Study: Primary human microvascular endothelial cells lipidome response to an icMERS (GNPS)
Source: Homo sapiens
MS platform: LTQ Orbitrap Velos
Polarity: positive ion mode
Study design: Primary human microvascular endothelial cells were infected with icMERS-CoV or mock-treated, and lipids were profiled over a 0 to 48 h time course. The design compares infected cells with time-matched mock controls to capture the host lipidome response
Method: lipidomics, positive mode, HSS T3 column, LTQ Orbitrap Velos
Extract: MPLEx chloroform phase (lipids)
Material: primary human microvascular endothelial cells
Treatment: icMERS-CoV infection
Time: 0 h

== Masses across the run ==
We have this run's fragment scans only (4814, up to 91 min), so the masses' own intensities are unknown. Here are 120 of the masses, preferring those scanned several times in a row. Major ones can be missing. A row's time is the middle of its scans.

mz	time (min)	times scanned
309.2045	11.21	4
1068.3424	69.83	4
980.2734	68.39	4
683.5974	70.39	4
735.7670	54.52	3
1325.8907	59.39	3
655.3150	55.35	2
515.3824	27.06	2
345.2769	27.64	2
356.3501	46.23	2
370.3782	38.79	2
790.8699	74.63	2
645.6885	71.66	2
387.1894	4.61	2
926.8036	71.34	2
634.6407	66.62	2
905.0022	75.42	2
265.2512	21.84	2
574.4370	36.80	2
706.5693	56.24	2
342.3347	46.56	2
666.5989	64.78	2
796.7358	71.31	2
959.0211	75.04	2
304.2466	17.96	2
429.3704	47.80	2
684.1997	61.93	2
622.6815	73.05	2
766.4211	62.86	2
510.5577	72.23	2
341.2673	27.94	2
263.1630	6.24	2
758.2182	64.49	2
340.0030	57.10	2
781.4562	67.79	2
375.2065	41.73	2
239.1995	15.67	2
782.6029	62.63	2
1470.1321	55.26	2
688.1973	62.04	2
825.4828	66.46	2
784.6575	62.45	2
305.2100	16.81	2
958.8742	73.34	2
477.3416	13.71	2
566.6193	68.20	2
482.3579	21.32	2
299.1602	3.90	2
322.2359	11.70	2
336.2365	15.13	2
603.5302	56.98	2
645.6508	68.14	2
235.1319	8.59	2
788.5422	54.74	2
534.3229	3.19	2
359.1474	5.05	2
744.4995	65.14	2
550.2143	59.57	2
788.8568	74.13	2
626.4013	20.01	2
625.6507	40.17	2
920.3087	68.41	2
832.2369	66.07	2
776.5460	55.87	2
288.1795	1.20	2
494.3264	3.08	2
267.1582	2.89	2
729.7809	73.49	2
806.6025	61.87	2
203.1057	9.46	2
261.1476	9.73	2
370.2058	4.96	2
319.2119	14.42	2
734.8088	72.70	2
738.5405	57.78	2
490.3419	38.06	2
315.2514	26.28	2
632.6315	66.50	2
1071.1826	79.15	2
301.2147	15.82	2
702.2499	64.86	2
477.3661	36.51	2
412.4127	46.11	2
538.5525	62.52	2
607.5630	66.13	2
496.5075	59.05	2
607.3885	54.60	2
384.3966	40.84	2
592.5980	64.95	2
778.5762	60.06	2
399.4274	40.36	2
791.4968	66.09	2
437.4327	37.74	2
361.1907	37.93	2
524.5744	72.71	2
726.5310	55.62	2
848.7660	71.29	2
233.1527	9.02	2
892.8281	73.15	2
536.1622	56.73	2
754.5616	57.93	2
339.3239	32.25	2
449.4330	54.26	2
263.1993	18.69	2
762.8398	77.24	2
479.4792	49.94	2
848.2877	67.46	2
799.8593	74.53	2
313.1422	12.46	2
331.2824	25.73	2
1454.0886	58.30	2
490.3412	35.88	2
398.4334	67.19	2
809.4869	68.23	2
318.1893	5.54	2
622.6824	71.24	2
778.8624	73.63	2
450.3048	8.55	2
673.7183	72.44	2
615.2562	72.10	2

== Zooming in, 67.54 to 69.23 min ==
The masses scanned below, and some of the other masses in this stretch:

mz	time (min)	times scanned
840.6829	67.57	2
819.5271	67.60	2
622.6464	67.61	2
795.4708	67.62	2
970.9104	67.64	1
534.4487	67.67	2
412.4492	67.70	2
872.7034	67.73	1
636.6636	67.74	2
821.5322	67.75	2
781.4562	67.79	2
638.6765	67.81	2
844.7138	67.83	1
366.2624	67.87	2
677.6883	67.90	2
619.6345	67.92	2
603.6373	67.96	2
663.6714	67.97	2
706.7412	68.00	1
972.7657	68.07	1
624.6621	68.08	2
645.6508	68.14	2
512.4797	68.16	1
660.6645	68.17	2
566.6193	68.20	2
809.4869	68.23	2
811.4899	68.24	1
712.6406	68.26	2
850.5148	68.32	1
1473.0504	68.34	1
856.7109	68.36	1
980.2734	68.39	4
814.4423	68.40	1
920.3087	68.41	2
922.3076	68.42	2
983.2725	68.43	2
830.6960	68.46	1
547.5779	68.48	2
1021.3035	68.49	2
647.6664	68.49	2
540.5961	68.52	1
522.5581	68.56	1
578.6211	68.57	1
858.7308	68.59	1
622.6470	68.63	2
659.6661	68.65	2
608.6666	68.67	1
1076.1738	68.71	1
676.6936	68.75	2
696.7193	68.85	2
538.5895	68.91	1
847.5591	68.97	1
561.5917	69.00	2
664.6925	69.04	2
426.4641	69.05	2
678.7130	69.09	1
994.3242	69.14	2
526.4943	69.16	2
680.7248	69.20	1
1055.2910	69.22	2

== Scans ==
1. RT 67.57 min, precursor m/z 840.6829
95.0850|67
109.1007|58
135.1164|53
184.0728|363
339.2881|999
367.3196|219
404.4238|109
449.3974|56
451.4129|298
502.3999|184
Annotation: Fragments: 339.2881 C21H39O3+, 184.0728 C5H15NO4P+. Likely formula C49H94NO7P ([M+H]+, ion C49H95NO7P+). Likely class: Glycerophospholipids.

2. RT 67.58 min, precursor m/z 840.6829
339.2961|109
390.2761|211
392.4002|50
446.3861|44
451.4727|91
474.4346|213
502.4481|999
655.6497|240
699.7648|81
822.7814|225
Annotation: Likely formula C49H94NO7P ([M+H]+, ion C49H95NO7P+). This scan alone may not settle the call.

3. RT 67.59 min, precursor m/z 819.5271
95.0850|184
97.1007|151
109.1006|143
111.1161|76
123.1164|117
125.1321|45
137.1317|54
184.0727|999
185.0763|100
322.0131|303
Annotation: Low-mass fragments fit 123.1164 C9H15+, 111.1161 C8H15+, 109.1006 C8H13+, 97.1007 C7H13+, 95.0850 C7H11+.

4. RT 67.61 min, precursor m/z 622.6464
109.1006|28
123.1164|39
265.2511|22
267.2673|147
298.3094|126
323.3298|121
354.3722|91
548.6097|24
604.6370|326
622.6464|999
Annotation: Fragments: 604.6370 C41H82NO+, 267.2673 C18H35O+. Likely formula C41H83NO2 ([M+H]+, ion C41H84NO2+).

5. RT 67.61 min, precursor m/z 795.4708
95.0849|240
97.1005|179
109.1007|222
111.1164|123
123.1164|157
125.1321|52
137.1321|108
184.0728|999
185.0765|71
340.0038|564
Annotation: Low-mass fragments fit 123.1164 C9H15+, 111.1164 C8H15+, 109.1007 C8H13+, 97.1005 C7H13+, 95.0849 C7H11+.

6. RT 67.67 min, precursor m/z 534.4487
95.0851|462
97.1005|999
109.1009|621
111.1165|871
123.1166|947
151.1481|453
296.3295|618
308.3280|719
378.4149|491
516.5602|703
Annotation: Tentative composition C33H60NO4+.

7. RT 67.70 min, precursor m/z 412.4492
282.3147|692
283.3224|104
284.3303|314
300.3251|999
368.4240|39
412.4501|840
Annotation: Likely formula C27H58NO ([M]+, ion C27H58NO+). Likely class: Organonitrogen compounds.

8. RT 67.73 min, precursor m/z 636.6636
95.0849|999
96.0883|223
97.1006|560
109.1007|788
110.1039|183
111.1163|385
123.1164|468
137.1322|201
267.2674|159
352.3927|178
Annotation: Peaks explained: 109.1007 C8H13+, 97.1006 C7H13+, 95.0849 C7H11+. Composition C42H86NO2+; not identified further.

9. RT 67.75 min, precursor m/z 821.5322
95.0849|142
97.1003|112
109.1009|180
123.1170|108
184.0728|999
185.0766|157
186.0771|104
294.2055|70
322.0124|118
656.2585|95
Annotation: Low-mass fragments fit 123.1170 C9H15+, 109.1009 C8H13+, 97.1003 C7H13+, 95.0849 C7H11+.

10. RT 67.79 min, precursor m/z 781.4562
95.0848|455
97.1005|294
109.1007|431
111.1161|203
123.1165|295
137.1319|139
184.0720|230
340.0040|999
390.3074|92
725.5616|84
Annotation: Low-mass fragments fit 123.1165 C9H15+, 111.1161 C8H15+, 109.1007 C8H13+, 97.1005 C7H13+, 95.0848 C7H11+.

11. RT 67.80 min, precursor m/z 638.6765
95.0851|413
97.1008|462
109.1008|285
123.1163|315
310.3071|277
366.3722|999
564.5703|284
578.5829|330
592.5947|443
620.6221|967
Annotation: Tentative composition C42H88NO2+. This scan alone may not settle the call.

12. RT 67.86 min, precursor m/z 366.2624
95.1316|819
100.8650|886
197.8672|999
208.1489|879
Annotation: Tentative composition C21H36NO4+.

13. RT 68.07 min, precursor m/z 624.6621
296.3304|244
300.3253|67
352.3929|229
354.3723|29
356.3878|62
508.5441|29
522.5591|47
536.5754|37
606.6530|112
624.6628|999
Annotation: Ion C41H86NO2+; neutral C41H85NO2, RDBE 0; structure open.

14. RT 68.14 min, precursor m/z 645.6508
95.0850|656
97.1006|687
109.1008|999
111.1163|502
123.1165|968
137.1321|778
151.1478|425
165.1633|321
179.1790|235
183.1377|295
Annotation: Tentative composition C44H85O2+.

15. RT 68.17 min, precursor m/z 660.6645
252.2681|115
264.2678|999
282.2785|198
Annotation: Lipid: Cer 18:1;O2/26:0 (C44H87NO3, [M+H-H2O]+).

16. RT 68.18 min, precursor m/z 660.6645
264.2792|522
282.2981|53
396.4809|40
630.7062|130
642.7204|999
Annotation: Composition C44H86NO2+; not identified further. This scan alone may not settle the call. Much of the strong signal is not assigned to this ion.

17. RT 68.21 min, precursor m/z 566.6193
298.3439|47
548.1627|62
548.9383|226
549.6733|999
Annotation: Tentative composition C38H80NO+. This scan alone may not settle the call.

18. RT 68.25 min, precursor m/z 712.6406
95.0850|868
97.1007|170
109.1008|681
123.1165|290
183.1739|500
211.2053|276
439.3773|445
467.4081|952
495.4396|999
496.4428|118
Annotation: Assigned product ions: 495.4396 C31H59O4+, 467.4081 C29H55O4+, 95.0850 C7H11+. Lipid: TG 40:0 (C43H82O6, [M+NH4]+). Only the total of carbons and double bonds is known.

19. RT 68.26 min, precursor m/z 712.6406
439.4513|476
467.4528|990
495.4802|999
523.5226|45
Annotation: Tentative composition C43H86NO6+.

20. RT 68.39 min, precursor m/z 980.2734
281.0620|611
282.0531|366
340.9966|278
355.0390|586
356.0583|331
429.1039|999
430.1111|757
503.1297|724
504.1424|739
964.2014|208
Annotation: Reads as siloxane background ion. This scan alone may not settle the call.

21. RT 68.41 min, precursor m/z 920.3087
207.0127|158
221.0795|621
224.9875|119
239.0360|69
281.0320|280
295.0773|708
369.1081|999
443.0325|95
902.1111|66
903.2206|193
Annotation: Reads as siloxane background ion. This scan alone may not settle the call.

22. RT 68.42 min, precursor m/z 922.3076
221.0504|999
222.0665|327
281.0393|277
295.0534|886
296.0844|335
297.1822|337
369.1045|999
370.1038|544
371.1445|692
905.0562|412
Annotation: Reads as siloxane background ion. This scan alone may not settle the call.

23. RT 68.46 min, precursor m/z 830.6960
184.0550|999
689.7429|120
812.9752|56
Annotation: Tentative composition C48H97NO7P+. This scan alone may not settle the call. Much of the strong signal is not assigned to this ion.

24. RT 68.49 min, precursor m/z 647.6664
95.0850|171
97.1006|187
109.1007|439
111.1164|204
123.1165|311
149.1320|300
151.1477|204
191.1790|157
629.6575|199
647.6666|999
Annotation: Peaks explained: 123.1165 C9H15+, 109.1007 C8H13+. Likely formula C44H86O2 ([M+H]+, ion C44H87O2+).

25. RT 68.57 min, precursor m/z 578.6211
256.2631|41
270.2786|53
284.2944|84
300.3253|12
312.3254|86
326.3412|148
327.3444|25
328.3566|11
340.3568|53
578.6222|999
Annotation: Assigned ions: 326.3412 C21H44NO+, 312.3254 C20H42NO+. Likely formula C39H79NO ([M+H]+, ion C39H80NO+).
Chance of each structure for C39H79NO [M+H]+:
- 9% nonatriacontanamide, CCCCCCCCCCCCCCCCCCCCCCCCCCCCCCCCCCCCCCC(N)=O
- 6% N-octadecylhenicosanamide, CCCCCCCCCCCCCCCCCCCCC(=O)NCCCCCCCCCCCCCCCCCC
- 4% CCCCCCCCCCCCCCCCCCCCCC(=O)NCCCCCCCCCCCCCCCCC (in silico)
- 4% CCCCCCCCCCCCCCCCCCCNC(=O)CCCCCCCCCCCCCCCCCCC (in silico)
- 77% something else

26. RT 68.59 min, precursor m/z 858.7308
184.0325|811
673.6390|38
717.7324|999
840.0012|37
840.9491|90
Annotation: Probably PC O-42:1, C50H100NO7P, as [M+H]+. This scan alone may not settle the call.

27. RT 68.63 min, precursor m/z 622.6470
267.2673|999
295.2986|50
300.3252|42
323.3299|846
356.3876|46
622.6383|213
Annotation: Assigned ions: 323.3299 C22H43O+, 267.2673 C18H35O+. Tentative composition C41H84NO2+.

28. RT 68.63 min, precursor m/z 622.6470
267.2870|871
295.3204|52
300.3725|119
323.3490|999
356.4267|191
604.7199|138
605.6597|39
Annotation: Tentative composition C41H84NO2+. This scan alone may not settle the call. Much of the strong signal is not assigned to this ion.

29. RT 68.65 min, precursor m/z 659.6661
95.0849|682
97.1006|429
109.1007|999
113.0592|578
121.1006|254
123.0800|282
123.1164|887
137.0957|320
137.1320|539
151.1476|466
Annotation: Tentative composition C45H87O2+. This ion alone may not settle the call.

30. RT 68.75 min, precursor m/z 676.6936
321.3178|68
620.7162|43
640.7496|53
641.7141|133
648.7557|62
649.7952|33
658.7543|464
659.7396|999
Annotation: Tentative composition C45H90NO2+. This scan alone may not settle the call. Much of the strong signal is not assigned to this ion.

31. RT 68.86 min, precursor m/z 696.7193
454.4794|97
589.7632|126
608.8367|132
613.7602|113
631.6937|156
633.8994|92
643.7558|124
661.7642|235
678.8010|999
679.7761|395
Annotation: Reads as inorganic or metal-containing ion.

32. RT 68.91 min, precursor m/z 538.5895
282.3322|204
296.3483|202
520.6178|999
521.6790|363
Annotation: Tentative composition C36H76NO+.

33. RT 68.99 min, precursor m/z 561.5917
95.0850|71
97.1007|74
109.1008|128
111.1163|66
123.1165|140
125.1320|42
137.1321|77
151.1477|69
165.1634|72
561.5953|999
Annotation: Tentative composition C39H77O+.
Chance of each structure for C39H76O [M+H]+:
- 35% nonatriacont-30-en-2-one, CCCCCCCCC=CCCCCCCCCCCCCCCCCCCCCCCCCCCCC(C)=O
- 65% something else

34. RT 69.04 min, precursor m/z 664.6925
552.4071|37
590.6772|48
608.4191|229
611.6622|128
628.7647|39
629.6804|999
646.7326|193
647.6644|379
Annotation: Tentative composition C44H90NO2+.

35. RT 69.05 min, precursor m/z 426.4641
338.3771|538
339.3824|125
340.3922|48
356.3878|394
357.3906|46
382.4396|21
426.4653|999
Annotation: Assigned ions: 356.3878 C23H50NO+, 338.3771 C23H48N+. Composition C28H60NO+; not identified further. Likely class: Organonitrogen compounds.

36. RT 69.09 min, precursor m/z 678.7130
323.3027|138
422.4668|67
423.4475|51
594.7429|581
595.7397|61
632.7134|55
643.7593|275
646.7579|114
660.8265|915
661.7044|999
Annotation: Reads as inorganic or metal-containing ion.

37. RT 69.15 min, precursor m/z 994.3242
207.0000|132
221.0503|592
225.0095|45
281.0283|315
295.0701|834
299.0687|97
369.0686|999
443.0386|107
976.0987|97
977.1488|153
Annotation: Reads as siloxane background ion. This scan alone may not settle the call.

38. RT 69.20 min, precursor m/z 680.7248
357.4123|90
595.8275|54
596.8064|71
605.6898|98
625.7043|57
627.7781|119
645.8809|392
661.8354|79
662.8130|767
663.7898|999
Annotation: Reads as inorganic or metal-containing ion. This scan alone may not settle the call.

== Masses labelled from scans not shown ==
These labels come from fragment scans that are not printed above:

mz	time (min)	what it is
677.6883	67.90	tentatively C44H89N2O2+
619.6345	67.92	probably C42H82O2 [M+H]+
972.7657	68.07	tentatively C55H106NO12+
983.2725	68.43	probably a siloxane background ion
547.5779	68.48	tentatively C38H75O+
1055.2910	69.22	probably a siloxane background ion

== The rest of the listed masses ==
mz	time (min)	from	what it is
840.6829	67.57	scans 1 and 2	probably C49H94NO7P [M+H]+
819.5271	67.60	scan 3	not assigned
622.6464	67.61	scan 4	probably C41H83NO2 [M+H]+
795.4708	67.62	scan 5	not assigned
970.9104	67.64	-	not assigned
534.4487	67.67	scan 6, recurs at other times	tentatively C33H60NO4+ (perhaps background, or a peak's tail)
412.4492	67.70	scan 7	probably C27H58NO [M]+
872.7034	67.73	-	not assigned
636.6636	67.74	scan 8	C42H86NO2+
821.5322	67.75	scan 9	not assigned
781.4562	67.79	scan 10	not assigned
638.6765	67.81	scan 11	tentatively C42H88NO2+
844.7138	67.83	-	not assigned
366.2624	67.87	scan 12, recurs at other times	tentatively C21H36NO4+ (perhaps background, or a peak's tail)
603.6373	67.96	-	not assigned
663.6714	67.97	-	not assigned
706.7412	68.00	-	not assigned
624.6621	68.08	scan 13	C41H86NO2+
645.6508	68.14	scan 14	tentatively C44H85O2+
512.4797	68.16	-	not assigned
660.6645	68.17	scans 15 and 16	Cer 18:1;O2/26:0, C44H87NO3 [M+H-H2O]+
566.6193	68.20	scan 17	tentatively C38H80NO+
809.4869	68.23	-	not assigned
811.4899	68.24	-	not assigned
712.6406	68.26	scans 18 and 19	TG 40:0, C43H82O6 [M+NH4]+
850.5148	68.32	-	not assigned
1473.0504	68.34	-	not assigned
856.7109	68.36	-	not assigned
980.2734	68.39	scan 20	probably a siloxane background ion
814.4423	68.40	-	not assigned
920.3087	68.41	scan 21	probably a siloxane background ion
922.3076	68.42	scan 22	probably a siloxane background ion
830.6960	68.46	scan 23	tentatively C48H97NO7P+ (the spectrum may be mixed)
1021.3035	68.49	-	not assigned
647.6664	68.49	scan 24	probably C44H86O2 [M+H]+
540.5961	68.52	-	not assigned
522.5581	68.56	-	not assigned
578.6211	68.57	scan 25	probably C39H79NO [M+H]+
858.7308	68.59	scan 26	likely PC O-42:1, C50H100NO7P [M+H]+
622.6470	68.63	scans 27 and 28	tentatively C41H84NO2+
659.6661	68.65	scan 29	tentatively C45H87O2+
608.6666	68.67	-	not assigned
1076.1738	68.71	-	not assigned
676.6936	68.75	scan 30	tentatively C45H90NO2+ (the spectrum may be mixed)
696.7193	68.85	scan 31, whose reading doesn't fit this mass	not assigned
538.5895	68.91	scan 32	tentatively C36H76NO+
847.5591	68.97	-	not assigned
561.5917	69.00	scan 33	tentatively C39H77O+
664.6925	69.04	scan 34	tentatively C44H90NO2+
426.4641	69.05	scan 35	C28H60NO+
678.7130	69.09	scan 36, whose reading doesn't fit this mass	not assigned
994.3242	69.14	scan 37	probably a siloxane background ion
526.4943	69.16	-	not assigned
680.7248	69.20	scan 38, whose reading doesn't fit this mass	not assigned